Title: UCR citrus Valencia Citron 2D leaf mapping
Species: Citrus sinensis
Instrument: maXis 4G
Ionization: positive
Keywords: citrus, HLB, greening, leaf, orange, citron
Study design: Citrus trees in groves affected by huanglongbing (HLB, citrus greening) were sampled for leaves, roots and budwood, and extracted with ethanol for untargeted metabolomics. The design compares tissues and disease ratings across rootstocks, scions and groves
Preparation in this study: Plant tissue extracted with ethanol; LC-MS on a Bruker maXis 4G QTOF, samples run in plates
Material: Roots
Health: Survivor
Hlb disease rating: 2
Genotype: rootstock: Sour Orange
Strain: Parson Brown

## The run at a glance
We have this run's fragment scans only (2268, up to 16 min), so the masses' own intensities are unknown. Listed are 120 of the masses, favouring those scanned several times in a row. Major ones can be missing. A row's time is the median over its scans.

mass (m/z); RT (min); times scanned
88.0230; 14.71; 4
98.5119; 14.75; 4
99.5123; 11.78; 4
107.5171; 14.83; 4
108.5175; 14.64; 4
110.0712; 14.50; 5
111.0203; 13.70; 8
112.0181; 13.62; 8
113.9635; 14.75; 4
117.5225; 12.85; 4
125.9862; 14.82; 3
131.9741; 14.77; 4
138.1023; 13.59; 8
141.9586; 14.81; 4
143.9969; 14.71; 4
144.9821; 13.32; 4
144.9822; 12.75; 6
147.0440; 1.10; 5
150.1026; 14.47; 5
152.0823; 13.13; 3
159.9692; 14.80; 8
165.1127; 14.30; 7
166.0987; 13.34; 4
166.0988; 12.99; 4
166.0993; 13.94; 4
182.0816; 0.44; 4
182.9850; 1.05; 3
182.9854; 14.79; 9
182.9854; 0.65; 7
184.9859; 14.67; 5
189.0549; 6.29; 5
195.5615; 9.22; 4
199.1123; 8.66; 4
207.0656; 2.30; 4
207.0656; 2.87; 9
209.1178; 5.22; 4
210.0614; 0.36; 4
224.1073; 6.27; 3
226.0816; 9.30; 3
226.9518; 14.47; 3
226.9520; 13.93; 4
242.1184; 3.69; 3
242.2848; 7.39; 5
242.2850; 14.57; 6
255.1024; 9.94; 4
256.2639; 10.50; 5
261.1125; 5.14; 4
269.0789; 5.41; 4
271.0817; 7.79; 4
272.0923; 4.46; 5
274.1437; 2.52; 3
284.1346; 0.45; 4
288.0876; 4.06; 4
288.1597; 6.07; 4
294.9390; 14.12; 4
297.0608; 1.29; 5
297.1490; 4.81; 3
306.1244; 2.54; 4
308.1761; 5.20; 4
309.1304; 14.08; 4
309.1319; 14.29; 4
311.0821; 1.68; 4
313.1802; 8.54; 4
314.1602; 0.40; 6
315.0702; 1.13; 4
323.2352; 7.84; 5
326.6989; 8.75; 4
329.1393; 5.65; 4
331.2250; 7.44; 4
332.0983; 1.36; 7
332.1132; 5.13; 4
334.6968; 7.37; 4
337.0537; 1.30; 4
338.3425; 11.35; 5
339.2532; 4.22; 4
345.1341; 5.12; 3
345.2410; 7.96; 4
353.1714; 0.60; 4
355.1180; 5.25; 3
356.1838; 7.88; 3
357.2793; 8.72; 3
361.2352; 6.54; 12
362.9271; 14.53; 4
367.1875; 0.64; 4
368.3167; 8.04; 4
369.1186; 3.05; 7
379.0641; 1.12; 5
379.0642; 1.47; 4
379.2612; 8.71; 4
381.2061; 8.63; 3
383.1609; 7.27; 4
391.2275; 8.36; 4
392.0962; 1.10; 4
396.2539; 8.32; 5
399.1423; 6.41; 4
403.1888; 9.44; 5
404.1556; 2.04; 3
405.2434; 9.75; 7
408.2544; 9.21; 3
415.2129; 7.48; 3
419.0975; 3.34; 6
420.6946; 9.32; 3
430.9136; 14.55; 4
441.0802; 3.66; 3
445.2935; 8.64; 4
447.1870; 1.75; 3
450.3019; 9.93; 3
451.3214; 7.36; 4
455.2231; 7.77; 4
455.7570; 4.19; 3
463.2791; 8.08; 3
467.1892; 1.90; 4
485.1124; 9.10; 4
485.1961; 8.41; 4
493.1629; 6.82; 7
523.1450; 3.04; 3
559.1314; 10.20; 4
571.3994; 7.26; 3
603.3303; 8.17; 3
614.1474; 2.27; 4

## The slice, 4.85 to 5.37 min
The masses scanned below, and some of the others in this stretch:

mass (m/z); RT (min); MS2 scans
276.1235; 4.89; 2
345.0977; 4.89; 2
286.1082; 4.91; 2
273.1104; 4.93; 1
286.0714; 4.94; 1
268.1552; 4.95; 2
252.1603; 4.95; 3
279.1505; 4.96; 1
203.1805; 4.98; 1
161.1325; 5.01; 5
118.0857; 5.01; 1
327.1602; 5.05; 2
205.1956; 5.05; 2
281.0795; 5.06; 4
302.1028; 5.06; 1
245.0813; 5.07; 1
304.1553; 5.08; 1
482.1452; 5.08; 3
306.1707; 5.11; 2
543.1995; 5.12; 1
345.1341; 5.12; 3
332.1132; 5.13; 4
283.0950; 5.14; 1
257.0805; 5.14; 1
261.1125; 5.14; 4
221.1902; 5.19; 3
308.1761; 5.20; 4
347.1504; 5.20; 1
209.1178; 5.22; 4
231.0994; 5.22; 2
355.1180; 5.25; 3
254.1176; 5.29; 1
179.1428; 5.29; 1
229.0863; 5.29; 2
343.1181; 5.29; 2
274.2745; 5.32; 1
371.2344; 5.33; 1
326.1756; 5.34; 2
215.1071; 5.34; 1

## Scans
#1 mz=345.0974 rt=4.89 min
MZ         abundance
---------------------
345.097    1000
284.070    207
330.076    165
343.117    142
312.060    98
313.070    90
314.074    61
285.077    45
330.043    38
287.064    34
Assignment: Composition C18H17O7+; not identified further.

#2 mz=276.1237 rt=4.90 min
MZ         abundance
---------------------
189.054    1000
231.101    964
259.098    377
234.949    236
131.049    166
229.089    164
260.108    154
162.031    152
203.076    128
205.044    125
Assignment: Composition C15H18NO4+; not identified further.
Peak formulas, by exact mass:
131.049: C9H7O+
162.031: C9H6O3+•
189.054: C11H9O3+ (C4H9NO lost)
231.101: C14H15O3+ (CH3NO lost)

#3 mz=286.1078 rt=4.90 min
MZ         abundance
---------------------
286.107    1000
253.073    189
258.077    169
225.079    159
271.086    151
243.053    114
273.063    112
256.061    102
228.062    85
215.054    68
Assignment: Tentatively Arborinine, COc1cc2c(c(O)c1OC)c(=O)c1ccccc1n2C or a related isomer (C16H15NO4, [M+H]+).

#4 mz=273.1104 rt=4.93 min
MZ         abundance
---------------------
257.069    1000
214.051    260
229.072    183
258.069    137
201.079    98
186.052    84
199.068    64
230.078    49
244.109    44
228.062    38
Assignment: Tentative composition C14H18NaO4+. This ion alone may not settle the call.

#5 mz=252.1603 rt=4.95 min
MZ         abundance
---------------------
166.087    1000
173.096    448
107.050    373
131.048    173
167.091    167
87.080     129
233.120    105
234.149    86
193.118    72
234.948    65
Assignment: Tentative composition C14H22NO3+. This scan alone may not settle the call.
Peak formulas, by exact mass:
87.080: C5H11O+
131.048: C9H7O+
166.087: C9H12NO2+ (C5H10O lost)
173.096: C12H13O+
234.149: C14H20NO2+ (H2O lost)

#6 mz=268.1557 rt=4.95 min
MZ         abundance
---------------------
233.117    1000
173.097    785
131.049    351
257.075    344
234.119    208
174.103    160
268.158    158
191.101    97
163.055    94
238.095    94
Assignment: Tentative composition C14H22NO4+. This scan alone may not settle the call.

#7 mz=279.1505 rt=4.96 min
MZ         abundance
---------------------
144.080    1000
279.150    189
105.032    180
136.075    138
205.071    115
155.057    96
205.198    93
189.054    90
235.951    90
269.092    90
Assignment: Likely formula C18H18N2O ([M+H]+, ion C18H19N2O+). This scan alone may not settle the call.
Ranked candidates for C18H18N2O [M+H]+:
14% N-[2-(1H-indol-3-yl)ethyl]-2-phenylacetamide, O=C(Cc1ccccc1)NCCc1c[nH]c2ccccc12
86% something else
Peak formulas, by exact mass:
136.075: C8H10NO+
144.080: C10H10N+
279.150: precursor

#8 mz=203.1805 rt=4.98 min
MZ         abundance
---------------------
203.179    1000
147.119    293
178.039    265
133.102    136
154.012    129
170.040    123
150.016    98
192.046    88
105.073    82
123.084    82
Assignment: Tentative composition C15H23+. This scan alone may not settle the call.

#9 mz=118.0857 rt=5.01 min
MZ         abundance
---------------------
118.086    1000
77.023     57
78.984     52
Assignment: Tentative composition C5H12NO2+.

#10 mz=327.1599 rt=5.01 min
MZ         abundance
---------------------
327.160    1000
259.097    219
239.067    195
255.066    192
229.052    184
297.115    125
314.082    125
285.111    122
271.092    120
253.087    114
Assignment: Likely formula C20H22O4 ([M+H]+, ion C20H23O4+).

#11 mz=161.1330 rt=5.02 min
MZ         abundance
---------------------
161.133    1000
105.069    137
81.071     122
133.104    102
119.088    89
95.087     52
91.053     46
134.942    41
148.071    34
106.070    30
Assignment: Composition C12H17+; not identified further. This scan alone may not settle the call.

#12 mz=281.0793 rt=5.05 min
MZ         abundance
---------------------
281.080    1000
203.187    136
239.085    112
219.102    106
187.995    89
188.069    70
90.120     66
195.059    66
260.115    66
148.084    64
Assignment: No annotation.

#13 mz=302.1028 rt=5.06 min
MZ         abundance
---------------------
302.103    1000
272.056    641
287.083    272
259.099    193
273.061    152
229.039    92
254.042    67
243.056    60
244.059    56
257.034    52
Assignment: Composition C16H16NO5+; not identified further.

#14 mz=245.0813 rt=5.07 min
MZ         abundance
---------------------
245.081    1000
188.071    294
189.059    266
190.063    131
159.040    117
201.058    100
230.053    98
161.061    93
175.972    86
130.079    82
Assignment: Tentative composition C14H13O4+.

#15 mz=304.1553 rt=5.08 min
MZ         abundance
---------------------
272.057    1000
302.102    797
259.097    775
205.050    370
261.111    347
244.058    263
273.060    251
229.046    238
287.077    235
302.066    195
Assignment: Tentative composition C17H22NO4+. This scan alone may not settle the call. Some main peaks are unassigned, so the spectrum may be mixed.

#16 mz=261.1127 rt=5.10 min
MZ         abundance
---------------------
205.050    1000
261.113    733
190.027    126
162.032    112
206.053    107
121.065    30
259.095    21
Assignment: Likely formula C15H16O4 ([M+H]+, ion C15H17O4+).
Peak formulas, by exact mass:
162.032: C9H6O3+•
205.050: C11H9O4+ (C4H8 lost)
261.113: precursor

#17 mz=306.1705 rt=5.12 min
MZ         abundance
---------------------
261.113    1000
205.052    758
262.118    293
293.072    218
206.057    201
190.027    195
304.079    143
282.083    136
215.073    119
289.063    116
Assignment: Tentative composition C17H24NO4+. Some main peaks are unassigned, so the spectrum may be mixed.

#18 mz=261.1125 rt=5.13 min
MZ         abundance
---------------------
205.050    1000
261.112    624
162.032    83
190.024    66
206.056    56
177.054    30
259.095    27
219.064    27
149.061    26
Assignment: Likely formula C15H16O4 ([M+H]+, ion C15H17O4+).
Peak formulas, by exact mass:
205.050: C11H9O4+ (C4H8 lost)
261.112: precursor

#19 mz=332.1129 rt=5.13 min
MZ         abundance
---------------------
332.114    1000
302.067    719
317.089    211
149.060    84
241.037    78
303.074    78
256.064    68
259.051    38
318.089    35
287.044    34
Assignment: Likely formula C17H17NO6 ([M+H]+, ion C17H18NO6+). This scan alone may not settle the call.
Ranked candidates for C17H17NO6 [M+H]+:
5% 1,6-dihydroxy-3,4,5-trimethoxy-10-methylacridin-9-one, COc1cc(O)c2c(=O)c3ccc(O)c(OC)c3n(C)c2c1OC
5% Citibrasine, COc1c(OC)c(OC)c2c(c1O)c(=O)c1cccc(O)c1n2C
90% something else
Peak formulas, by exact mass:
149.060: C9H9O2+
241.037: C13H7NO4+•
302.067: C15H12NO6+ (C2H6 lost)
303.074: C15H13NO6+•
317.089: C16H15NO6+•
332.114: precursor

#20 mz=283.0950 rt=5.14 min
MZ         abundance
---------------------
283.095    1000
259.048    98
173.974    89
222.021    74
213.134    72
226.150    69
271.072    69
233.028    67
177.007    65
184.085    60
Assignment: Appears at about the same time as scan 16, and the two masses fit one molecule, C15H16O4, as [M+H]+ there and [M+Na]+ here. That would make the ion C15H16NaO4+.

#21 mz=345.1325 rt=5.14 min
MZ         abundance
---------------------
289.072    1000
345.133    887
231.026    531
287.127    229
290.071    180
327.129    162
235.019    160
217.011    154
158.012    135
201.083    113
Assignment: Tentative composition C19H21O6+. This scan alone may not settle the call.

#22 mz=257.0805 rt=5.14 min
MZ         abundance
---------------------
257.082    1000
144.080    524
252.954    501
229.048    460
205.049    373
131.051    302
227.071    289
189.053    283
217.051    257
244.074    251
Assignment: Tentative composition C15H13O4+. This scan alone may not settle the call.

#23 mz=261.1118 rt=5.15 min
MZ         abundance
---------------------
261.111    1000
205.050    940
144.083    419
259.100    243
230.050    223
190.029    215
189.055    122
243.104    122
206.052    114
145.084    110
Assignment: Composition C15H17O4+; not identified further. This scan alone may not settle the call.

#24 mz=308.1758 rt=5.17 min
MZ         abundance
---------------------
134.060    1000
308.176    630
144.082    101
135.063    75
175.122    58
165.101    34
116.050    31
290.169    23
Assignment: Likely formula C19H21N3O ([M+H]+, ion C19H22N3O+). This scan alone may not settle the call.
Ranked candidates for C19H21N3O [M+H]+:
16% Evodiamide, CNc1ccccc1C(=O)N(C)CCc1c[nH]c2ccccc12
84% something else
Peak formulas, by exact mass:
134.060: C8H8NO+
308.176: precursor

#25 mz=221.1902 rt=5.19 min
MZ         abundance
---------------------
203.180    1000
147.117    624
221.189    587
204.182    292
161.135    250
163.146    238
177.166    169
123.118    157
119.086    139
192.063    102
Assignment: Composition C15H25O+; not identified further. Class: Prenol lipids.
Ranked candidates for C15H24O [M+H]+:
7% b-Caryophyllene oxide, C=C1CCC2OC2(C)CCC2C1CC2(C)C
6% Salvial-4(14)-en-1-one, C=C1CCC(=O)C2(C)CCC(C(C)C)C2C1
87% something else
Peak formulas, by exact mass:
119.086: C9H11+
147.117: C11H15+ (C4H10O lost)
203.180: C15H23+ (H2O lost)
221.189: precursor

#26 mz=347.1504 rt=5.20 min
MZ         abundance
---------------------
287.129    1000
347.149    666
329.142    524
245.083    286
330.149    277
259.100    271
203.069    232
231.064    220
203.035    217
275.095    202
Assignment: Composition C19H23O6+; not identified further. This scan alone may not settle the call.

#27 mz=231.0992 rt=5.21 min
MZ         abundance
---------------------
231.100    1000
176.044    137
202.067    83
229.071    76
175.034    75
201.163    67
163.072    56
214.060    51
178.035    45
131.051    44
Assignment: Composition C12H16NaO3+; not identified further. This ion alone may not settle the call.

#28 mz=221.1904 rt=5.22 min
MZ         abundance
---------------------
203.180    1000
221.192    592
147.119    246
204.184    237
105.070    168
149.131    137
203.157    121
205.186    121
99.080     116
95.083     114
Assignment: Tentative formulas, best first: C15H25O+ 0.87. Assuming C15H25O+: fragment formulas: 203.180 C15H23+, 105.070 C8H9+, 99.080 C6H11O+. Precursor loses H2O to 203.180.

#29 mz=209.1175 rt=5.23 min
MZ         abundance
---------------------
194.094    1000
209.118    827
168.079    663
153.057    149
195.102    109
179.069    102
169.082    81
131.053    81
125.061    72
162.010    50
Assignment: Composition C12H17O3+; not identified further. This scan alone may not settle the call.
Ranked candidates for C12H16O3 [M+H]+:
29% Elemicin, C=CCc1cc(OC)c(OC)c(OC)c1
18% gamma-Asarone, C=CCc1cc(OC)c(OC)cc1OC
8% alpha-Asarone, CC=Cc1cc(OC)c(OC)cc1OC
45% something else
Peak formulas, by exact mass:
168.079: C9H12O3+•
179.069: C10H11O3+ (C2H6 lost)
194.094: C11H14O3+•
195.102: C11H15O3+ (CH2 lost)
209.118: precursor

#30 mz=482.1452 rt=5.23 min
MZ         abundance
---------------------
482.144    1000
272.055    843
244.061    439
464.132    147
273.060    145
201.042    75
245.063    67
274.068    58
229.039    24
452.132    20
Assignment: Likely formula C25H23NO9 ([M+H]+, ion C25H24NO9+).
Peak formulas, by exact mass:
244.061: C13H10NO4+
272.055: C14H10NO5+
464.132: C25H22NO8+ (H2O lost)
482.144: precursor

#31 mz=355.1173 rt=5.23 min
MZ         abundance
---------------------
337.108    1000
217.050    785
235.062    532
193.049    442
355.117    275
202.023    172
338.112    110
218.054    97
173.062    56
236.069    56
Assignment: Tentative composition C20H19O6+. This scan alone may not settle the call.
Ranked candidates for C20H18O6 [M+H]+:
7% CCOc1cc(C=C2C(=O)OC(C)(c3ccccc3)OC2=O)ccc1O
3% CC(=CCc1c(O)ccc2c1OC(c1ccc(O)cc1)CC2=O)C(=O)O
90% something else
Peak formulas, by exact mass:
193.049: C10H9O4+
217.050: C12H9O4+
337.108: C20H17O5+ (H2O lost)
355.117: precursor

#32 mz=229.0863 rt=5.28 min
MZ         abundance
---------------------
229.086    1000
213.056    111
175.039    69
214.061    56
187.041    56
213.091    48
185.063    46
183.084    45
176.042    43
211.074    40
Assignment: Composition C14H13O3+; not identified further.

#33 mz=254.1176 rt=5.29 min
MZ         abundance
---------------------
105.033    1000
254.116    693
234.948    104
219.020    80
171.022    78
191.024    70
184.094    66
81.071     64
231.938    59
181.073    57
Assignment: Composition C16H16NO2+; not identified further. This scan alone may not settle the call.
Peak formulas, by exact mass:
105.033: C7H5O+
254.116: precursor

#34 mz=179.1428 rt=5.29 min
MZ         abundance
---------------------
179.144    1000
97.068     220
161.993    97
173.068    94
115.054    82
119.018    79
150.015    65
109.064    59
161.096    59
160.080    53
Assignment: Tentative composition C12H19O+. This scan alone may not settle the call.

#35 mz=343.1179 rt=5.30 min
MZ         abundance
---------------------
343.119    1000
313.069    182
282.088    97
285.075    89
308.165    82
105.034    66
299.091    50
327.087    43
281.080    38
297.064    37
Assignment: Likely formula C19H18O6 ([M+H]+, ion C19H19O6+).

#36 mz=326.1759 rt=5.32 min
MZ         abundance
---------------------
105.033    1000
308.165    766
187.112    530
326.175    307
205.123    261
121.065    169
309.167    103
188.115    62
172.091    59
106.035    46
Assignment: Likely formula C20H23NO3 ([M+H]+, ion C20H24NO3+).
Peak formulas, by exact mass:
105.033: C7H5O+
121.065: C8H9O+
187.112: C13H15O+
205.123: C13H17O2+
308.165: C20H22NO2+ (H2O lost)
326.175: precursor

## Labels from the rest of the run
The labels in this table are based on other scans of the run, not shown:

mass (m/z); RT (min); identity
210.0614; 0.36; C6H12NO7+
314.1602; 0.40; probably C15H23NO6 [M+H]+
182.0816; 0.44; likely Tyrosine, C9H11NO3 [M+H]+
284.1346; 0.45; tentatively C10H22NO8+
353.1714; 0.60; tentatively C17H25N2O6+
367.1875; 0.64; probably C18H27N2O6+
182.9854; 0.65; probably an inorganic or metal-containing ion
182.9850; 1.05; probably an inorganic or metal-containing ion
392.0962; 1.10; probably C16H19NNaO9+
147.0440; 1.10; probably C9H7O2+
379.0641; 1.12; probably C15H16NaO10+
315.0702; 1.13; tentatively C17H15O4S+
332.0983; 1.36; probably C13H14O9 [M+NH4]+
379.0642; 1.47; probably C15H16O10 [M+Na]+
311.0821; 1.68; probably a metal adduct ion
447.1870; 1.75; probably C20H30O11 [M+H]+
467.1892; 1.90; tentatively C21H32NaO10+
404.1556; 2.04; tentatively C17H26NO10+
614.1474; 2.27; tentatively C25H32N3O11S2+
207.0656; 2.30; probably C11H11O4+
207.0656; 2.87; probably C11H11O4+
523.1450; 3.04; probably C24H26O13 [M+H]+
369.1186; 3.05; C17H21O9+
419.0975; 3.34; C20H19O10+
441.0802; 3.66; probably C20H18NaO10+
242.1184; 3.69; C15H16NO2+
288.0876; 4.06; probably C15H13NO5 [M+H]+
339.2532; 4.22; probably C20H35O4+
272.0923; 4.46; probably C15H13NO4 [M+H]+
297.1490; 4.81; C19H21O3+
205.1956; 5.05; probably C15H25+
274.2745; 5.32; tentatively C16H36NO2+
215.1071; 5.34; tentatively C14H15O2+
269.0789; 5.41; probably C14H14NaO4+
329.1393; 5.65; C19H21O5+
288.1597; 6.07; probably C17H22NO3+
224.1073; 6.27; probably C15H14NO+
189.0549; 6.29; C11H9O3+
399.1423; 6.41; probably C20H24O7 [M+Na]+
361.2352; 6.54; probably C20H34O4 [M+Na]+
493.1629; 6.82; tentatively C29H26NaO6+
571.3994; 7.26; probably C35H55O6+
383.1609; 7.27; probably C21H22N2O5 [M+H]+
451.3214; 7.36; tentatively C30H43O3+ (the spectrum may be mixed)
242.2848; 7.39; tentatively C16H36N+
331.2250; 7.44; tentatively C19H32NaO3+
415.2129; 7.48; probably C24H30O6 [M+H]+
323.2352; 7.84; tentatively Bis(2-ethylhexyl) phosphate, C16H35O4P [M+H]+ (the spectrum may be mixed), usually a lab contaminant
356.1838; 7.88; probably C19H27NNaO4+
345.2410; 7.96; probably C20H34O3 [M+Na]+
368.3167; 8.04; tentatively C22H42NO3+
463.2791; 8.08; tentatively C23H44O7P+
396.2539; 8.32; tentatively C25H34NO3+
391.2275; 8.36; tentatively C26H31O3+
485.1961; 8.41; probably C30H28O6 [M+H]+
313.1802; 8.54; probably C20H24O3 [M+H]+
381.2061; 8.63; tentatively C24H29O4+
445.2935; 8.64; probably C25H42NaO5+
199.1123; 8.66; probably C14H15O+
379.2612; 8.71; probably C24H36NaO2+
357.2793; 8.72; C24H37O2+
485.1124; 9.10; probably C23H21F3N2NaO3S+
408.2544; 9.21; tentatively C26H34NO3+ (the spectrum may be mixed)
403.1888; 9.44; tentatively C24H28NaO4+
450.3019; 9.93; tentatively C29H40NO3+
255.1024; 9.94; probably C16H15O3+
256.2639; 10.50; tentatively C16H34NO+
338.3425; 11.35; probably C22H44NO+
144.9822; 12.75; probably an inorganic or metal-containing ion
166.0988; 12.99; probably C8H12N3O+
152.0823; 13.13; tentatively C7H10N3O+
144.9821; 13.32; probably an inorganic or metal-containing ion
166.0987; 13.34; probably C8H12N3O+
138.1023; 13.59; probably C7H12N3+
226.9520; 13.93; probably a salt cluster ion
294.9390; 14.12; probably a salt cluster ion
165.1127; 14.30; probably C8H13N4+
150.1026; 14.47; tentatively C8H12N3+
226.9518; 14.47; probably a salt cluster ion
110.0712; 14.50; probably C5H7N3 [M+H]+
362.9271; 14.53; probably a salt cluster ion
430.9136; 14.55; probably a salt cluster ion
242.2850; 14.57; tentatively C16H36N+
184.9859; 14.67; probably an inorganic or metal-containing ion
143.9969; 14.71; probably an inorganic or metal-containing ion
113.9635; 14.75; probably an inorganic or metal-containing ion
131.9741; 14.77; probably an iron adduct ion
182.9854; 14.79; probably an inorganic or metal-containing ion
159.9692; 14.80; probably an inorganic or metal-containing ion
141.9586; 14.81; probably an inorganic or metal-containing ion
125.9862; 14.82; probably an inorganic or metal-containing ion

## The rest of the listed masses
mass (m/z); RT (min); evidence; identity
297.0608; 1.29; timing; probably [M+H-H2O]+ of the molecule that gives 332.0983 (C13H14O9)
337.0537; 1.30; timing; probably [M+Na]+ of the molecule that gives 332.0983 (C13H14O9)
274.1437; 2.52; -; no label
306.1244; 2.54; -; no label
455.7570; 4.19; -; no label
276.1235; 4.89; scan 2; C15H18NO4+
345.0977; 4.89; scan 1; probably C18H17O7+
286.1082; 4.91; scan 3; tentatively Arborinine or an isomer, C16H15NO4 [M+H]+
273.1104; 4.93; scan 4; tentatively C14H18NaO4+
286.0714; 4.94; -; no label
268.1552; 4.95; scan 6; tentatively C14H22NO4+
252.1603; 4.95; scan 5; tentatively C14H22NO3+
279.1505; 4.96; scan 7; probably C18H18N2O [M+H]+
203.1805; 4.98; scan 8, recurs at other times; tentatively C15H23+ (perhaps background, or a peak's tail)
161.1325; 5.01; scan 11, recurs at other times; probably C12H17+ (perhaps background, or a peak's tail)
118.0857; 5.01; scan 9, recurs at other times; tentatively C5H12NO2+ (perhaps background, or a peak's tail)
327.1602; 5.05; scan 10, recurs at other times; probably C20H22O4 [M+H]+ (perhaps background, or a peak's tail)
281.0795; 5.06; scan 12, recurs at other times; no label (perhaps background, or a peak's tail)
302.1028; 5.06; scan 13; probably C16H16NO5+
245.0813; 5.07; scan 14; tentatively C14H13O4+
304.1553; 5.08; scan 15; tentatively C17H22NO4+ (the spectrum may be mixed)
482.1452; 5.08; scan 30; probably C25H23NO9 [M+H]+
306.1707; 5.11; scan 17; tentatively C17H24NO4+ (the spectrum may be mixed)
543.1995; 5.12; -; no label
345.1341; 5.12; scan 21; tentatively C19H21O6+
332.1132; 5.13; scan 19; probably C17H17NO6 [M+H]+
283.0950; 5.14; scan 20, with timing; probably [M+Na]+ of the molecule that gives 261.1125 (C15H16O4)
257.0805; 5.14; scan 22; tentatively C15H13O4+
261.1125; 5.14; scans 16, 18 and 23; probably C15H16O4 [M+H]+
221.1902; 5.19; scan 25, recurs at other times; C15H25O+ (perhaps background, or a peak's tail)
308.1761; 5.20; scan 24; probably C19H21N3O [M+H]+
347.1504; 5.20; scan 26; probably C19H23O6+
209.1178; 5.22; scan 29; probably C12H17O3+
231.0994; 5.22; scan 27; probably C12H16NaO3+
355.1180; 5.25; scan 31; tentatively C20H19O6+
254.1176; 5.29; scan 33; probably C16H16NO2+
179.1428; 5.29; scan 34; tentatively C12H19O+
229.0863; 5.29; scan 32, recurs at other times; probably C14H13O3+ (perhaps background, or a peak's tail)
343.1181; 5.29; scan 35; probably C19H18O6 [M+H]+
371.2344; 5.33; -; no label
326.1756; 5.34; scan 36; probably C20H23NO3 [M+H]+
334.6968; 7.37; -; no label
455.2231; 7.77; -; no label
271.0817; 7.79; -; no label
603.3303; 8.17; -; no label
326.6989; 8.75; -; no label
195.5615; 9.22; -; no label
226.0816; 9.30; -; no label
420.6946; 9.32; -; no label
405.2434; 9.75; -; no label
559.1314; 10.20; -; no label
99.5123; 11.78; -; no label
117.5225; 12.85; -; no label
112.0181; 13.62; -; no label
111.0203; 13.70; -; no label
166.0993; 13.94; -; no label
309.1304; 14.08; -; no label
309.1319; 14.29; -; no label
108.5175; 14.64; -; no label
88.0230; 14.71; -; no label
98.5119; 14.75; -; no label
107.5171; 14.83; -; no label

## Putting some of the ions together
- At 1.36 min, 3 masses probably come from one molecule, C13H14O9: 332.0983 [M+NH4]+, 337.0537 [M+Na]+ and 297.0608 [M+H-H2O]+.
- At 5.14 min, 2 masses probably come from one molecule, C15H16O4: 261.1125 [M+H]+ and 283.0950 [M+Na]+.